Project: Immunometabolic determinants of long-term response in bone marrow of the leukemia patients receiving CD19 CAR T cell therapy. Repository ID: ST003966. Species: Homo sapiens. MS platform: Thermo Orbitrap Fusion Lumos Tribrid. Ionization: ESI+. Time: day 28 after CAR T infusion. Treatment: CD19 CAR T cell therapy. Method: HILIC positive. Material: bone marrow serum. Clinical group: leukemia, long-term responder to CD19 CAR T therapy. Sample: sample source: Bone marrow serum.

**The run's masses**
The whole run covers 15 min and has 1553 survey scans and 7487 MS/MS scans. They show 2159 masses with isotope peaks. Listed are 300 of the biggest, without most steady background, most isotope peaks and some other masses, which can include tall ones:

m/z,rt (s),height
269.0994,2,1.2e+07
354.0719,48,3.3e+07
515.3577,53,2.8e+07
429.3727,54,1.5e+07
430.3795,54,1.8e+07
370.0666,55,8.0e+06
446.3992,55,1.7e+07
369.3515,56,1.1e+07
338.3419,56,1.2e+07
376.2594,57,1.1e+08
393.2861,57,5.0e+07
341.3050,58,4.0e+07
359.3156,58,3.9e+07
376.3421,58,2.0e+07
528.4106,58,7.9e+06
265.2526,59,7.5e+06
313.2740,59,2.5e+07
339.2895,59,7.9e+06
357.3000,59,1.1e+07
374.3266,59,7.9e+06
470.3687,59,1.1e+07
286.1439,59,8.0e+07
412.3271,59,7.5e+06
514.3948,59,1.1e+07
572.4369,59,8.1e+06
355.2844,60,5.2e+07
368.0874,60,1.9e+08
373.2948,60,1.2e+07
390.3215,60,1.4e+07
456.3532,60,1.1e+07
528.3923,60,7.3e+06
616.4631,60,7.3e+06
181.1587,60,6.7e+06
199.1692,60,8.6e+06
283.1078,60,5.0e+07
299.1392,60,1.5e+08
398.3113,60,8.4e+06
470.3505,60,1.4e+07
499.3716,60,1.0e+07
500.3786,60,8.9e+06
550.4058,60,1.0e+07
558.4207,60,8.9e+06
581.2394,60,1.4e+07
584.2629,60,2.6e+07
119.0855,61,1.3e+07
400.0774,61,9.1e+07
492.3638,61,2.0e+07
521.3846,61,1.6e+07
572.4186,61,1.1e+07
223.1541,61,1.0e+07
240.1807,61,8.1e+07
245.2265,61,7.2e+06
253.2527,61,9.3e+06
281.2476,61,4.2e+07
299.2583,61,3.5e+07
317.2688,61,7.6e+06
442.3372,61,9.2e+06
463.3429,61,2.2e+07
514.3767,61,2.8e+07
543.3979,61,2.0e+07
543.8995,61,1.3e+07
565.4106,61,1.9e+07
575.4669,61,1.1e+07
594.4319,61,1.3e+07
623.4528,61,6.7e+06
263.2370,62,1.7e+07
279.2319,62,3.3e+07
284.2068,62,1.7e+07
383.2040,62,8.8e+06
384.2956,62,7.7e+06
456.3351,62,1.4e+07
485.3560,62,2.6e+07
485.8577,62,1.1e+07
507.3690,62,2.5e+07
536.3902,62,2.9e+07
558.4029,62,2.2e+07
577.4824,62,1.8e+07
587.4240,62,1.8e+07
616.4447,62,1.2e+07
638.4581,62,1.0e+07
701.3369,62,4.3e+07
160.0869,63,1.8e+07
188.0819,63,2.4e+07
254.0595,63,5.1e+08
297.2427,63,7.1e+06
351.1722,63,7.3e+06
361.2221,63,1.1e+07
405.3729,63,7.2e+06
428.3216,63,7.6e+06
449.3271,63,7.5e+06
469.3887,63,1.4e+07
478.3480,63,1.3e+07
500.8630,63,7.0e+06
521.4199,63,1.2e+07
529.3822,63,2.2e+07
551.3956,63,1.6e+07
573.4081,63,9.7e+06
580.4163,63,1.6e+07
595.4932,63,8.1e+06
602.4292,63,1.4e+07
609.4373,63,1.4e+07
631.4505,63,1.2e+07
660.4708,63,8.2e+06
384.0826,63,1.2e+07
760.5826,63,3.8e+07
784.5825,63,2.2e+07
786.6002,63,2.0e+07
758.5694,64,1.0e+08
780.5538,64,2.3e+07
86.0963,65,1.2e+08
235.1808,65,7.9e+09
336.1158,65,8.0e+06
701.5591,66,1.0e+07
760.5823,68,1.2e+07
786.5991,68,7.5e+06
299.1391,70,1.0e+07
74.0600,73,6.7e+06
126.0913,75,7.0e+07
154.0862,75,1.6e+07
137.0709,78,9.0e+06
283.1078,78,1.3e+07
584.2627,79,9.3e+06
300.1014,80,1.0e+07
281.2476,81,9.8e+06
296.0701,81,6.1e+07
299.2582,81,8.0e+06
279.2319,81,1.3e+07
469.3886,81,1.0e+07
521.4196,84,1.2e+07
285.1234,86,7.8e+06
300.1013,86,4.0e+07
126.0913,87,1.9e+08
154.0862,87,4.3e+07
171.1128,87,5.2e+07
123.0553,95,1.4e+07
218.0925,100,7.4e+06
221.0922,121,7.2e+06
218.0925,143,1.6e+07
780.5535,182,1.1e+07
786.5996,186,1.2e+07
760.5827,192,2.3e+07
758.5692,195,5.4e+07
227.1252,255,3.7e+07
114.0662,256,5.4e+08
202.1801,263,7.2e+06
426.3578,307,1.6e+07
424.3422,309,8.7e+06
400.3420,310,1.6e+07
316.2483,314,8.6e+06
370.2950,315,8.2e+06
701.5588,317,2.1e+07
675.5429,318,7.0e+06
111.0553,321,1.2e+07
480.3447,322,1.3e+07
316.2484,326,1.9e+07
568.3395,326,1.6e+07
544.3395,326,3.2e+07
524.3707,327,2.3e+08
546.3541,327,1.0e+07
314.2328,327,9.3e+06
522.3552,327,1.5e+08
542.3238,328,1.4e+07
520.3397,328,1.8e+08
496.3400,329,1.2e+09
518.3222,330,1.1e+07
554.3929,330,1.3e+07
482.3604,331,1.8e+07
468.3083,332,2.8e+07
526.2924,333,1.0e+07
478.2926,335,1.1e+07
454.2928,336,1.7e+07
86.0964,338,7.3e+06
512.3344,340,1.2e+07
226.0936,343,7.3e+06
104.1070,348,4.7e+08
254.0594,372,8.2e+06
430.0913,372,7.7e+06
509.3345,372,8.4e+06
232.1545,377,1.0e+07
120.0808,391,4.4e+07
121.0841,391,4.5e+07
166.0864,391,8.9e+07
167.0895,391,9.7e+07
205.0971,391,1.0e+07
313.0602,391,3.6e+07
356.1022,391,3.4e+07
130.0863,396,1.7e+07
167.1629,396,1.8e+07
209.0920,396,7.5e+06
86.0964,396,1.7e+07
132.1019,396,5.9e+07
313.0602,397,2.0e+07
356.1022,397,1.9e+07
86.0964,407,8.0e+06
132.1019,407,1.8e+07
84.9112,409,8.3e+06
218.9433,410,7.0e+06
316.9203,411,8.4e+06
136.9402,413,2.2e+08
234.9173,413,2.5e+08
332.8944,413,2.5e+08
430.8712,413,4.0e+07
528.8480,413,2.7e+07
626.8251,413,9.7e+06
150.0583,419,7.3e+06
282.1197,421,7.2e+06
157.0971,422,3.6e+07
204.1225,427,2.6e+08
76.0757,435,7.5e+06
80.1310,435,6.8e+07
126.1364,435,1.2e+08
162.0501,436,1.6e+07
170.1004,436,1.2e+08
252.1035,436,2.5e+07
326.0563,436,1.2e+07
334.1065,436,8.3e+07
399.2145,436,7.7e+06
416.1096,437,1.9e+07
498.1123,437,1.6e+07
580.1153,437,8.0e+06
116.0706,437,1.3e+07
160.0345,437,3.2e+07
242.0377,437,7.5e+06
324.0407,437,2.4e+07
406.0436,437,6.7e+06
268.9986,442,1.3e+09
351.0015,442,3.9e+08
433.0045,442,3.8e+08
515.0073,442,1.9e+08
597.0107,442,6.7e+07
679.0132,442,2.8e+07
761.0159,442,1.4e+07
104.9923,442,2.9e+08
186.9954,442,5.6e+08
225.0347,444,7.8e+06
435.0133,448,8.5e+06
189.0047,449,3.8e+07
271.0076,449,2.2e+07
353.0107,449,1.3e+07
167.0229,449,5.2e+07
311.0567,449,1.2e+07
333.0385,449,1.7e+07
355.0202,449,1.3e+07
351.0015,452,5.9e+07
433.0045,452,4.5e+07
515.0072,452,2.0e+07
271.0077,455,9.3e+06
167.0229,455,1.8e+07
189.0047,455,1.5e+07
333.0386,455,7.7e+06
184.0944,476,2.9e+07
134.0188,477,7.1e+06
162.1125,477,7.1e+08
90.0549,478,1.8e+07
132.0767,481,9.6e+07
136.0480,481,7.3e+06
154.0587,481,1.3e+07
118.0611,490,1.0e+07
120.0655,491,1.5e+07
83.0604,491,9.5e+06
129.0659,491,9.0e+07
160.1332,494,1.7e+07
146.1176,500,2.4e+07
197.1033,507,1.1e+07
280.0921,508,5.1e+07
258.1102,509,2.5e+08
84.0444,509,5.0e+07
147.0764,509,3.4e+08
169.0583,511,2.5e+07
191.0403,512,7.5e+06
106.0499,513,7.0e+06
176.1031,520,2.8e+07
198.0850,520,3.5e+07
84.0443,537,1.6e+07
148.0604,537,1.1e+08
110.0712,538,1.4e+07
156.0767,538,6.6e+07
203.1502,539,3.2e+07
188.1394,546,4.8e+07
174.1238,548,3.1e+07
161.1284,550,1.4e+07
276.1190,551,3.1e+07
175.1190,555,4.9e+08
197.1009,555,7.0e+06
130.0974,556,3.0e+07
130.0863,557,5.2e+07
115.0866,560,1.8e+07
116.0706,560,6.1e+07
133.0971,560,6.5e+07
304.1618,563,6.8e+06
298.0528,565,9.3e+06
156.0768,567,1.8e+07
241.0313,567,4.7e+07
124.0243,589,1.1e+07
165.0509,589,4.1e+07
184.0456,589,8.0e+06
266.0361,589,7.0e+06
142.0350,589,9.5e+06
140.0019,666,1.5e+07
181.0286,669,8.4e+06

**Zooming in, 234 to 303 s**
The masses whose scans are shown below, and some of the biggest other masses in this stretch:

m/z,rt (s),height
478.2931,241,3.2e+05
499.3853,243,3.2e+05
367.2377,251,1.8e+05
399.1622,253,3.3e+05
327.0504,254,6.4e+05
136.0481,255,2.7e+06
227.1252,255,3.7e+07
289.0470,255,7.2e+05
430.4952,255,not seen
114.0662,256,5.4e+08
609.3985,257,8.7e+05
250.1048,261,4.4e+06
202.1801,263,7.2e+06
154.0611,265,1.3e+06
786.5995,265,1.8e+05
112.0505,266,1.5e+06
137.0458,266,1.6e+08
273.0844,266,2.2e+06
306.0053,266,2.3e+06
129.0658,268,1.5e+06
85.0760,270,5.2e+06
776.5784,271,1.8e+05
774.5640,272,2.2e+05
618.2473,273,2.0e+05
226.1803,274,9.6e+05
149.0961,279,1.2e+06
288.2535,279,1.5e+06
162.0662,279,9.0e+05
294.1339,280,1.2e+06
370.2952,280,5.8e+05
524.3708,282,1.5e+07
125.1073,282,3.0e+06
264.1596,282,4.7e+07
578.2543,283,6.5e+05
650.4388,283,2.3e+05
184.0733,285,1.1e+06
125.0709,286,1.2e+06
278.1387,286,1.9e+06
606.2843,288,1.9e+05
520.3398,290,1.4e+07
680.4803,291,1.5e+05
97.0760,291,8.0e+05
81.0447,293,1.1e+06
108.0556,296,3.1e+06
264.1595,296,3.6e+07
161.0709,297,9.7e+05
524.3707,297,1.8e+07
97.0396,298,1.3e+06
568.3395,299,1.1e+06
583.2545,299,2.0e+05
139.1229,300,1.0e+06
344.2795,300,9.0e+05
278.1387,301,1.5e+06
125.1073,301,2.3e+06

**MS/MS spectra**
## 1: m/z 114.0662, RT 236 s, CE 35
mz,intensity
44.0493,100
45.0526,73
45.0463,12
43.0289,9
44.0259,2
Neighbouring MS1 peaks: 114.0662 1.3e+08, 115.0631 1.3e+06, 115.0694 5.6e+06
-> Ion formula C4H8N3O+; adduct and structure open. May be an in-source fragment. Confidence 1.00.
Peaks: 44.0493 C2H6N+

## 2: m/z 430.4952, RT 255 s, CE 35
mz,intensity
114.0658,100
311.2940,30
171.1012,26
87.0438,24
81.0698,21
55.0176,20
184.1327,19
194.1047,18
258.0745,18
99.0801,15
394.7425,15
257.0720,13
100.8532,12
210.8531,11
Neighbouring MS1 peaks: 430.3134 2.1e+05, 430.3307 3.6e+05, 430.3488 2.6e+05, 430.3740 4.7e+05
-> Low-mass fragments fit 171.1012 C9H15O3+, 114.0658 C4H8N3O+, 99.0801 C6H11O+, 87.0438 C4H7O2+, 81.0698 C6H9+, 55.0176 C3H3O+.

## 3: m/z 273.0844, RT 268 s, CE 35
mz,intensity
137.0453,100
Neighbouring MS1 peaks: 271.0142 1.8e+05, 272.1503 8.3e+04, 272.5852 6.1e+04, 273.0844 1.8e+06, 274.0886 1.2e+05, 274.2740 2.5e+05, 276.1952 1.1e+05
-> Best ion formula, uncertain: C10H9N8O2+. Confidence 0.77.
Peaks: 137.0453 C5H5N4O+

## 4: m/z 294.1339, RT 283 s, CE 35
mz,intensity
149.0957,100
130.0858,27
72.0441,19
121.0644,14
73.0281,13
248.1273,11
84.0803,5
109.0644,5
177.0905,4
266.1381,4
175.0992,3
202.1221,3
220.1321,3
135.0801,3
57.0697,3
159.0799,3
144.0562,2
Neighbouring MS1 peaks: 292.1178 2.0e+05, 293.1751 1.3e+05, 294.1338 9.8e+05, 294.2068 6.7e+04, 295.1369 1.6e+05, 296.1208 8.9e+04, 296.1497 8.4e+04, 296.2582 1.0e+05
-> Likely formula C15H19NO5 ([M+H]+, ion C15H20NO5+). Confidence 0.97.
Peaks: 72.0441 C3H6NO+; 73.0281 C3H5O2+; 84.0803 C5H10N+; 109.0644 C7H9O+; 121.0644 C8H9O+; 130.0858 C6H12NO2+; 149.0957 C10H13O+; 177.0905 C11H13O2+; 248.1273 C14H18NO3+

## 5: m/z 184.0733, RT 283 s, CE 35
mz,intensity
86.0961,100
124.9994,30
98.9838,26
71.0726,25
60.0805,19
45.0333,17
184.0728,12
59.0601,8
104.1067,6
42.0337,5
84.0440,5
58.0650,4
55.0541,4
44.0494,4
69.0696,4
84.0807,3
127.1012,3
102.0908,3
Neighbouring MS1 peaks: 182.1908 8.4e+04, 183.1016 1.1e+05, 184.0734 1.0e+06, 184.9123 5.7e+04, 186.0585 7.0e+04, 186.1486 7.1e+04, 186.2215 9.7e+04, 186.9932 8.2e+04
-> Ion formula C5H15NO4P+; adduct and structure open. May be an in-source fragment. Confidence 1.00.
Peaks: 42.0337 C2H4N+; 45.0333 C2H5O+; 55.0541 C4H7+; 58.0650 C3H8N+; 60.0805 C3H10N+; 84.0440 C4H6NO+; 86.0961 C5H12N+; 98.9838 H4O4P+; 104.1067 C5H14NO+; 124.9994 C2H6O4P+; 184.0728 precursor

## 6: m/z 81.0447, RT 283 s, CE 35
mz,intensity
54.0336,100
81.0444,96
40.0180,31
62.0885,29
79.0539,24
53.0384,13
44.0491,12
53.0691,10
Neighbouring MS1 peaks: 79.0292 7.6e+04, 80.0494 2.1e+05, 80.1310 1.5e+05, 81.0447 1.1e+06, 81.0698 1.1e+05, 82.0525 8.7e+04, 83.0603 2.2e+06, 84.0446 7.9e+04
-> Ion formula C4H5N2+; adduct and structure open. May be an in-source fragment. Confidence 1.00.
Peaks: 40.0180 C2H2N+; 54.0336 C3H4N+; 81.0444 precursor

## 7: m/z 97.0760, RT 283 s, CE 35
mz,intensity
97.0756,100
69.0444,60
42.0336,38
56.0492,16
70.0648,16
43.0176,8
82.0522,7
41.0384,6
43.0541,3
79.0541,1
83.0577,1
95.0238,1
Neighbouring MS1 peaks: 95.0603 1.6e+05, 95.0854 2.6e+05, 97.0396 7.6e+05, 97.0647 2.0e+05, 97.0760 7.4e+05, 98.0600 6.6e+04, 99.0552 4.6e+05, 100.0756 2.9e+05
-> Likely formula C5H8N2 ([M+H]+, ion C5H9N2+). Confidence 0.92.
Peaks: 41.0384 C3H5+; 42.0336 C2H4N+; 43.0541 C3H7+; 56.0492 C3H6N+; 69.0444 C3H5N2+; 70.0648 C4H8N+; 97.0756 precursor

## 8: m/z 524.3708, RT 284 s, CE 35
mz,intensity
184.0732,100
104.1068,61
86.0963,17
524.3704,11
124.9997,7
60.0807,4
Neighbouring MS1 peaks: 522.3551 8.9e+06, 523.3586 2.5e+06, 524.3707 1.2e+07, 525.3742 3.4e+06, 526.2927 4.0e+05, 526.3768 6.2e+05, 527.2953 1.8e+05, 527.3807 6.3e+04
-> lysophosphatidylcholine; LPC 18:0; C26H54NO7P; [M+H]+. The spectrum gives chain length, not branching or attachment site.
Peaks: 86.0963 C5H12N+; 104.1068 C5H14NO+; 124.9997 C2H6O4P+; 184.0732 C5H15NO4P+; 524.3704 precursor

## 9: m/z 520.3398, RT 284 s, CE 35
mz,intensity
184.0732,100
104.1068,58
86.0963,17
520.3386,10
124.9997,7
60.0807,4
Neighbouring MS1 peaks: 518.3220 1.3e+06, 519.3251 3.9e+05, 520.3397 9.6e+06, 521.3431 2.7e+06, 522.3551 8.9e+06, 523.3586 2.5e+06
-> [M+H]+ of LPC 18:2, C26H50NO7P (rule-based lipid annotation). The chain is known only by its carbons and double bonds.
Peaks: 86.0963 C5H12N+; 104.1068 C5H14NO+; 124.9997 C2H6O4P+; 184.0732 C5H15NO4P+; 520.3386 precursor

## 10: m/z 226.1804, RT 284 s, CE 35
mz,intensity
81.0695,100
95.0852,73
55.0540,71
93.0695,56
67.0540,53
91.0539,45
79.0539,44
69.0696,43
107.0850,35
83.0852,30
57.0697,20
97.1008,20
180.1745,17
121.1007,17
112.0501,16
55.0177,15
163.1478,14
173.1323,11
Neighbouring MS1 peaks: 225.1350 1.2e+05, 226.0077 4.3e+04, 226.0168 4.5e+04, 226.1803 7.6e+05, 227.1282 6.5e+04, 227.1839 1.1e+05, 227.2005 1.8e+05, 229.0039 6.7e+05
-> Ion formula C13H24NO2+; adduct and structure open. Confidence 1.00.
Peaks: 55.0177 C3H3O+; 55.0540 C4H7+; 57.0697 C4H9+; 67.0540 C5H7+; 69.0696 C5H9+; 79.0539 C6H7+; 81.0695 C6H9+; 83.0852 C6H11+; 91.0539 C7H7+; 93.0695 C7H9+; 95.0852 C7H11+; 97.1008 C7H13+; 107.0850 C8H11+; 121.1007 C9H13+; 163.1478 C12H19+; 173.1323 C13H17+; 180.1745 C12H22N+

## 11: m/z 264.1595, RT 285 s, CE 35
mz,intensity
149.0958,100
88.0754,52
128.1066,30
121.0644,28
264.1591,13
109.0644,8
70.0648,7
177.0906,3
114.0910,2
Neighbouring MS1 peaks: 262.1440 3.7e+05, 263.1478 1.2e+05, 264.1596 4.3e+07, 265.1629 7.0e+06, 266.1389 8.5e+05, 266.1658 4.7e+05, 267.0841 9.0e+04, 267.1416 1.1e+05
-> Likely formula C15H21NO3 ([M+H]+, ion C15H22NO3+). Confidence 0.99.
Structure candidates for C15H21NO3 [M+H]+, most likely first: 1-(4-methoxyphenyl)-2-methyl-2-morpholin-4-ylpropan-1-one, COc1ccc(C(=O)C(C)(C)N2CCOCC2)cc1 49%; 1-(3-methoxyphenyl)-2-methyl-2-morpholin-4-ylpropan-1-one, COc1cccc(C(=O)C(C)(C)N2CCOCC2)c1 26%; none of these 25%
Peaks: 70.0648 C4H8N+; 88.0754 C4H10NO+; 109.0644 C7H9O+; 121.0644 C8H9O+; 128.1066 C7H14NO+; 149.0958 C10H13O+; 264.1591 precursor

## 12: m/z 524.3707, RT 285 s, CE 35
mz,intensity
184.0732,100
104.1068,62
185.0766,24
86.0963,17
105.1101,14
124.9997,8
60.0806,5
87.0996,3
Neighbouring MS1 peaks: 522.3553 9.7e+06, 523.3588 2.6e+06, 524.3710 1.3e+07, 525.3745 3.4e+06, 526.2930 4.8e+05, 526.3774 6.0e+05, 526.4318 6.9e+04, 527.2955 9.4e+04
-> [M+H]+ of LPC 18:0, C26H54NO7P (rule-based lipid annotation).
Peaks: 60.0806 C3H10N+; 86.0963 C5H12N+; 104.1068 C5H14NO+; 124.9997 C2H6O4P+; 184.0732 C5H15NO4P+

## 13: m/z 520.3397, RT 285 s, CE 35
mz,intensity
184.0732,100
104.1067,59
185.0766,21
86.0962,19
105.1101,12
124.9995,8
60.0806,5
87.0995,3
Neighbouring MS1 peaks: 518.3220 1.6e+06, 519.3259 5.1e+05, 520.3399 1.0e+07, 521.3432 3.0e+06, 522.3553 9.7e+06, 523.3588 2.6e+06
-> LPC 18:2, C26H50NO7P, [M+H]+; lysophosphatidylcholine by its class-specific fragments.
Peaks: 60.0806 C3H10N+; 86.0962 C5H12N+; 104.1067 C5H14NO+; 124.9995 C2H6O4P+; 184.0732 C5H15NO4P+

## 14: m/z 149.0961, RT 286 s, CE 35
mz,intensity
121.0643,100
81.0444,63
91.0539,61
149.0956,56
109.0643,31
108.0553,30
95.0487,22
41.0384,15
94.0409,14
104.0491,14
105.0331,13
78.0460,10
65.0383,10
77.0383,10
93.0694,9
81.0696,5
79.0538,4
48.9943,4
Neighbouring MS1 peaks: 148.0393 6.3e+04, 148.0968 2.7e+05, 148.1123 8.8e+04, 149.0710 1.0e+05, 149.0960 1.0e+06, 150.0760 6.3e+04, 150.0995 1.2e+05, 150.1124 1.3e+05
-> Ion formula C10H13O+; adduct and structure open. Confidence 1.00.
Peaks: 41.0384 C3H5+; 65.0383 C5H5+; 77.0383 C6H5+; 78.0460 C6H6+•; 79.0538 C6H7+; 81.0696 C6H9+; 91.0539 C7H7+; 93.0694 C7H9+; 94.0409 C6H6O+•; 95.0487 C6H7O+; 105.0331 C7H5O+; 109.0643 C7H9O+; 121.0643 C8H9O+; 149.0956 precursor

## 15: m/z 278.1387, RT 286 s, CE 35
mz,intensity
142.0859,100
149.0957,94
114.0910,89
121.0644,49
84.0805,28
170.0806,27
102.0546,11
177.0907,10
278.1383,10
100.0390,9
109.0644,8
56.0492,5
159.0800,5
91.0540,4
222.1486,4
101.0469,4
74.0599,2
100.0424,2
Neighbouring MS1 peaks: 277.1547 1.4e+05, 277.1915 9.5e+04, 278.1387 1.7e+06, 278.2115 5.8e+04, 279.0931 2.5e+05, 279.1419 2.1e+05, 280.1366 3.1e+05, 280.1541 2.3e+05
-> Likely formula C15H19NO4 ([M+H]+, ion C15H20NO4+). Confidence 0.97.
Peaks: 56.0492 C3H6N+; 84.0805 C5H10N+; 91.0540 C7H7+; 100.0390 C4H6NO2+; 102.0546 C4H8NO2+; 109.0644 C7H9O+; 114.0910 C6H12NO+; 121.0644 C8H9O+; 142.0859 C7H12NO2+; 149.0957 C10H13O+; 159.0800 C11H11O+; 170.0806 C8H12NO3+; 177.0907 C11H13O2+; 278.1383 precursor

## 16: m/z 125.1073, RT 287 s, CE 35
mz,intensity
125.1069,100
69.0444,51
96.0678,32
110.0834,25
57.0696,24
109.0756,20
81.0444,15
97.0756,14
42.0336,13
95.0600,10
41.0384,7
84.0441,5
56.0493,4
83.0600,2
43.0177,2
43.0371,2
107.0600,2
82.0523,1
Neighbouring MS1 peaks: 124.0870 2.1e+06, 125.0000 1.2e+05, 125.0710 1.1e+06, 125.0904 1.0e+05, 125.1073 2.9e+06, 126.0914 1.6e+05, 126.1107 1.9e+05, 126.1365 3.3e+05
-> Ion formula C7H13N2+; adduct and structure open. Confidence 1.00. Likely class: Azoles.
Peaks: 41.0384 C3H5+; 42.0336 C2H4N+; 56.0493 C3H6N+; 57.0696 C4H9+; 69.0444 C3H5N2+; 81.0444 C4H5N2+; 83.0600 C4H7N2+; 95.0600 C5H7N2+; 97.0756 C5H9N2+; 109.0756 C6H9N2+; 125.1069 precursor

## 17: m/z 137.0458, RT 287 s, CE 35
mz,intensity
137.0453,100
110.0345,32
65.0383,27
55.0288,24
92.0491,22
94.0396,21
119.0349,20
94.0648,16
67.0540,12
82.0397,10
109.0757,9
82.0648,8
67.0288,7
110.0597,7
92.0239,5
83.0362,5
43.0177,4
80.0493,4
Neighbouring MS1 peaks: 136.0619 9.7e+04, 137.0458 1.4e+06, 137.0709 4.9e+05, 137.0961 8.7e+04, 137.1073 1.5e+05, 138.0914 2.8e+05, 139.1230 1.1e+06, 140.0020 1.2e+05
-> Likely formula C5H4N4O ([M+H]+, ion C5H5N4O+). Confidence 0.99. Likely class: Imidazopyrimidines.
Structure candidates for C5H4N4O [M+H]+, most likely first: Hypoxanthine, Oc1ncnc2nc[nH]c12 45%; Allopurinol, Oc1ncnc2n[nH]cc12 13%; 3H-[1,2,4]triazolo[1,5-c]pyrimidin-7-one, O=c1cc2nc[nH]n2cn1 9%; 8H-purin-2-ol, Oc1ncc2c(n1)=NCN=2 8%; none of these 25%
Peaks: 43.0177 C2H3O+; 55.0288 C2H3N2+; 67.0288 C3H3N2+; 82.0397 C3H4N3+; 92.0239 C4H2N3+; 94.0396 C4H4N3+; 110.0345 C4H4N3O+; 119.0349 C5H3N4+; 137.0453 precursor

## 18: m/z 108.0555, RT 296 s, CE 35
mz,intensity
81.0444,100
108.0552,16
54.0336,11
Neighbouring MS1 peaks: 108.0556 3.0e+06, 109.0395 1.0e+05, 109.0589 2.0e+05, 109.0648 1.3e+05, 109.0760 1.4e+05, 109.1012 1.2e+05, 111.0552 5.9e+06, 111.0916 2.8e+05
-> Likely formula C5H5N3 ([M+H]+, ion C5H6N3+). Confidence 1.00.
Structure candidates for C5H5N3 [M+H]+, most likely first: 2-(1H-imidazol-5-yl)acetonitrile, N#CCc1cnc[nH]1 41%; none of these 59%
Peaks: 54.0336 C3H4N+; 81.0444 C4H5N2+; 108.0552 precursor

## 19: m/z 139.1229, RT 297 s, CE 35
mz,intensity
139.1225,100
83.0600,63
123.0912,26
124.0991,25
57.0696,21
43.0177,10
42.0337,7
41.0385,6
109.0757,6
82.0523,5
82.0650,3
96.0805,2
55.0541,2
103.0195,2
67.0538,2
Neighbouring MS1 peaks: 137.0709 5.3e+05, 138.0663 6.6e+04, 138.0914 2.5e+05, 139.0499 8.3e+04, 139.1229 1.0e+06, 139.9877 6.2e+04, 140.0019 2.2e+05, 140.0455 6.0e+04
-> Ion formula C8H15N2+; adduct and structure open. Confidence 0.99.
Peaks: 41.0385 C3H5+; 42.0337 C2H4N+; 57.0696 C4H9+; 82.0650 C5H8N+; 83.0600 C4H7N2+; 109.0757 C6H9N2+; 123.0912 C7H11N2+; 139.1225 precursor

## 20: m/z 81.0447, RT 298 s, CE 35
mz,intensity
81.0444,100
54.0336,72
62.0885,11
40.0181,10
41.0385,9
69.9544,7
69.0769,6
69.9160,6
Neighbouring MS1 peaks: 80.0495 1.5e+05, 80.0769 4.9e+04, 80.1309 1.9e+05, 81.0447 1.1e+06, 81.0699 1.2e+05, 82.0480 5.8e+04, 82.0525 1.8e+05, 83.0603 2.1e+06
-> Ion formula C4H5N2+; adduct and structure open. May be an in-source fragment. Confidence 0.99.
Peaks: 40.0181 C2H2N+; 41.0385 C3H5+; 54.0336 C3H4N+; 81.0444 precursor

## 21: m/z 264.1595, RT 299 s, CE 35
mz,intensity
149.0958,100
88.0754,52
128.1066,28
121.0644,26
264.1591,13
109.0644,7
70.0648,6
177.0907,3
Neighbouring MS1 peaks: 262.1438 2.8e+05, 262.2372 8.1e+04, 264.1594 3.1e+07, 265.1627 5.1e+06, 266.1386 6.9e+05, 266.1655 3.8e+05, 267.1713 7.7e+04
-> Ion formula C15H22NO3+; adduct and structure open. Confidence 1.00.
Peaks: 70.0648 C4H8N+; 88.0754 C4H10NO+; 109.0644 C7H9O+; 121.0644 C8H9O+; 128.1066 C7H14NO+; 149.0958 C10H13O+; 264.1591 precursor

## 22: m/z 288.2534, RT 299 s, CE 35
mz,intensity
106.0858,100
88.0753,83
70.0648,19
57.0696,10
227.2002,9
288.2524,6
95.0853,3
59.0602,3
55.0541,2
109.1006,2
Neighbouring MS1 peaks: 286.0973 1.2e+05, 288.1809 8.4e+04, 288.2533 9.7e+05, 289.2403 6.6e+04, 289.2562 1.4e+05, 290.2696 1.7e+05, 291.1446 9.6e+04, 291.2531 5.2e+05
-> Lauryl diethanolamide, C16H33NO3, [M+H]+, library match (level 2). SMILES C(CCCCCC)CCCCC(=O)N(CCO)CCO Branching and double-bond position are not determined by this spectrum.
Peaks: 57.0696 C4H9+; 70.0648 C4H8N+; 88.0753 C4H10NO+; 95.0853 C7H11+; 106.0858 C4H12NO2+; 109.1006 C8H13+; 227.2002 C14H27O2+; 288.2524 precursor

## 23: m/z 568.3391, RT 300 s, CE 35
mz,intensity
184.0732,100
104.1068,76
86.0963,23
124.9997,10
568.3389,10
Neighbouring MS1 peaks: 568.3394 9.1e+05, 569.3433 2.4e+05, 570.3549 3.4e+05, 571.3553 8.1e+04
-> Fragments are those of a lysophosphatidylcholine. Mass fits LPC 22:6, C30H50NO7P, as [M+H]+.
Peaks: 86.0963 C5H12N+; 104.1068 C5H14NO+; 124.9997 C2H6O4P+; 184.0732 C5H15NO4P+; 568.3389 precursor

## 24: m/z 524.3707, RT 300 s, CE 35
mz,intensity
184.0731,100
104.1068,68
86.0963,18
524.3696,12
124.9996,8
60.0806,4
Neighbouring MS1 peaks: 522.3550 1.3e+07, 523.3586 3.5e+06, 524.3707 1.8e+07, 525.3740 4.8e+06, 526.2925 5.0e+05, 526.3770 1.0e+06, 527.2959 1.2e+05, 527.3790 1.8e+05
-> Level 3: LPC 18:0 | C26H54NO7P | [M+H]+.
Peaks: 60.0806 C3H10N+; 86.0963 C5H12N+; 104.1068 C5H14NO+; 124.9996 C2H6O4P+; 184.0731 C5H15NO4P+; 524.3696 precursor

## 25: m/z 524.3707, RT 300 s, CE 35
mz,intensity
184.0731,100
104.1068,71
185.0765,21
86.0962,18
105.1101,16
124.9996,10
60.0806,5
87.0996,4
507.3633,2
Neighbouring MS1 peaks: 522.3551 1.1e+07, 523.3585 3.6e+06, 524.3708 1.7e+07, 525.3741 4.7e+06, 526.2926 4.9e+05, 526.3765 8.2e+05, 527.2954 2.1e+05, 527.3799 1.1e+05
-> [M+H]+ of LPC 18:0, C26H54NO7P (rule-based lipid annotation).
Peaks: 60.0806 C3H10N+; 86.0962 C5H12N+; 104.1068 C5H14NO+; 124.9996 C2H6O4P+; 184.0731 C5H15NO4P+

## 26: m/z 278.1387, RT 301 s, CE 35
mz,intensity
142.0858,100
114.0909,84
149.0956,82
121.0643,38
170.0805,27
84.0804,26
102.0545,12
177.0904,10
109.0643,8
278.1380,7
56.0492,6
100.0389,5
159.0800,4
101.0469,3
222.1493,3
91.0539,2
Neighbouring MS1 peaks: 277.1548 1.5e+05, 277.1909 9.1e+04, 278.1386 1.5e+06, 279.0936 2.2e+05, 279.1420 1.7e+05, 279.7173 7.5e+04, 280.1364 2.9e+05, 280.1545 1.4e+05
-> Likely formula C15H19NO4 ([M+H]+, ion C15H20NO4+). Confidence 0.97.
Peaks: 56.0492 C3H6N+; 84.0804 C5H10N+; 100.0389 C4H6NO2+; 102.0545 C4H8NO2+; 109.0643 C7H9O+; 114.0909 C6H12NO+; 121.0643 C8H9O+; 142.0858 C7H12NO2+; 149.0956 C10H13O+; 159.0800 C11H11O+; 170.0805 C8H12NO3+; 177.0904 C11H13O2+; 278.1380 precursor

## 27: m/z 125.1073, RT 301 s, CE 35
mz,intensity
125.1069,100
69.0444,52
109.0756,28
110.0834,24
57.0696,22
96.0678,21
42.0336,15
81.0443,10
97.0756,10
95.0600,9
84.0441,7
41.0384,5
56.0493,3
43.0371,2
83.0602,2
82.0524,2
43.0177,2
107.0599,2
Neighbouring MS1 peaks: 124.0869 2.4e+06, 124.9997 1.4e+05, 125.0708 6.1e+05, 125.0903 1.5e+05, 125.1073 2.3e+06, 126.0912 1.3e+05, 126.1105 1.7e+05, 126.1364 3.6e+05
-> Ion formula C7H13N2+; adduct and structure open. Confidence 1.00. Likely class: Azoles.
Peaks: 41.0384 C3H5+; 42.0336 C2H4N+; 56.0493 C3H6N+; 57.0696 C4H9+; 69.0444 C3H5N2+; 81.0443 C4H5N2+; 83.0602 C4H7N2+; 95.0600 C5H7N2+; 97.0756 C5H9N2+; 109.0756 C6H9N2+; 125.1069 precursor

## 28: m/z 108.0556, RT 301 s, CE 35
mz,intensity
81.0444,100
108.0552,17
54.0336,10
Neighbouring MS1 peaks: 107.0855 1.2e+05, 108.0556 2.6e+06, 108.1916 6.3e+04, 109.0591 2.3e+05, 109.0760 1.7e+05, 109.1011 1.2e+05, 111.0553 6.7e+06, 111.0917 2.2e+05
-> Likely formula C5H5N3 ([M+H]+, ion C5H6N3+). Confidence 1.00.
Structure candidates for C5H5N3 [M+H]+, most likely first: 2-(1H-imidazol-5-yl)acetonitrile, N#CCc1cnc[nH]1 41%; none of these 59%
Peaks: 54.0336 C3H4N+; 81.0444 C4H5N2+; 108.0552 precursor

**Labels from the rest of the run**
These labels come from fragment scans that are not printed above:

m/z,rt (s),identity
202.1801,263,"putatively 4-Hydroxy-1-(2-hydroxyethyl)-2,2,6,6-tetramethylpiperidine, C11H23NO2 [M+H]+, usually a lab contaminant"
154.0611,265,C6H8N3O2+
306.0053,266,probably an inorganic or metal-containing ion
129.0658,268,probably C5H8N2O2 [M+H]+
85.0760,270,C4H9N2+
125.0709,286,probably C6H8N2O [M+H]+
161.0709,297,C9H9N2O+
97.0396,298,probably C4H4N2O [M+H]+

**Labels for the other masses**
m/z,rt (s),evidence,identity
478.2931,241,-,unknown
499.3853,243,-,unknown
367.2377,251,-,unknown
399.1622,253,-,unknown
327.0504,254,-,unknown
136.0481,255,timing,probably [M+Na]+ of the molecule that gives 114.0662 (C4H7N3O)
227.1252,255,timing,probably [2M+H]+ of the molecule that gives 114.0662 (C4H7N3O)
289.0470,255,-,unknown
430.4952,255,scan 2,unknown
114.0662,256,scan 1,"C4H8N3O+, which with 136.0481 and 227.1252 fits [M+H]+ of C4H7N3O"
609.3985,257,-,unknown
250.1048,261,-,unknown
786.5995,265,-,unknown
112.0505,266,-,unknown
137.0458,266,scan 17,probably C5H4N4O [M+H]+
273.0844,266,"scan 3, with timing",probably [2M+H]+ of the molecule that gives 137.0458 (C5H4N4O)
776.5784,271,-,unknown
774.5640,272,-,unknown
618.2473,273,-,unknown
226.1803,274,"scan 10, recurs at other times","C13H24NO2+ (perhaps background, or a peak's tail)"
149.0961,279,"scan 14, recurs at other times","C10H13O+ (perhaps background, or a peak's tail)"
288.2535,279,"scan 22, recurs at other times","putatively Lauryl diethanolamide or an isomer, C16H33NO3 [M+H]+, usually a lab contaminant (perhaps background, or a peak's tail)"
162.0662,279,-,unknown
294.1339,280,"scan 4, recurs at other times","probably C15H19NO5 [M+H]+ (perhaps background, or a peak's tail)"
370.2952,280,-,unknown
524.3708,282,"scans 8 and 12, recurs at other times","LPC 18:0, C26H54NO7P [M+H]+ (perhaps background, or a peak's tail)"
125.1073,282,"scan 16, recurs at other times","C7H13N2+ (perhaps background, or a peak's tail)"
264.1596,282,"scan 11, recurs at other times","probably C15H21NO3 [M+H]+ (perhaps background, or a peak's tail)"
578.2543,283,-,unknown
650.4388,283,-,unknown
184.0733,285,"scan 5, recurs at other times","C5H15NO4P+ (perhaps background, or a peak's tail)"
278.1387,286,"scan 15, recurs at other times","probably C15H19NO4 [M+H]+ (perhaps background, or a peak's tail)"
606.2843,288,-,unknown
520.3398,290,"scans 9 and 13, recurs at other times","LPC 18:2, C26H50NO7P [M+H]+ (perhaps background, or a peak's tail)"
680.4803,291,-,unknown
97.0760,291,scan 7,probably C5H8N2 [M+H]+
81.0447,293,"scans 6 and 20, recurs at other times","C4H5N2+ (perhaps background, or a peak's tail)"
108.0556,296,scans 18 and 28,probably C5H5N3 [M+H]+
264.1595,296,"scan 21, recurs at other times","C15H22NO3+ (perhaps background, or a peak's tail)"
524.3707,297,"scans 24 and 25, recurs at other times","LPC 18:0, C26H54NO7P [M+H]+ (perhaps background, or a peak's tail)"
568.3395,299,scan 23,"LPC 22:6, C30H50NO7P [M+H]+"
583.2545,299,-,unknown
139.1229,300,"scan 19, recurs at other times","C8H15N2+ (perhaps background, or a peak's tail)"
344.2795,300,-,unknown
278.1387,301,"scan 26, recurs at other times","probably C15H19NO4 [M+H]+ (perhaps background, or a peak's tail)"
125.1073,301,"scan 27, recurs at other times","C7H13N2+ (perhaps background, or a peak's tail)"

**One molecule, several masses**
- At 256 s, 3 masses probably come from one molecule, C4H7N3O: 114.0662 [M+H]+, 136.0481 [M+Na]+ and 227.1252 [2M+H]+.
- At 266 s, 2 masses probably come from one molecule, C5H4N4O: 137.0458 [M+H]+ and 273.0844 [2M+H]+.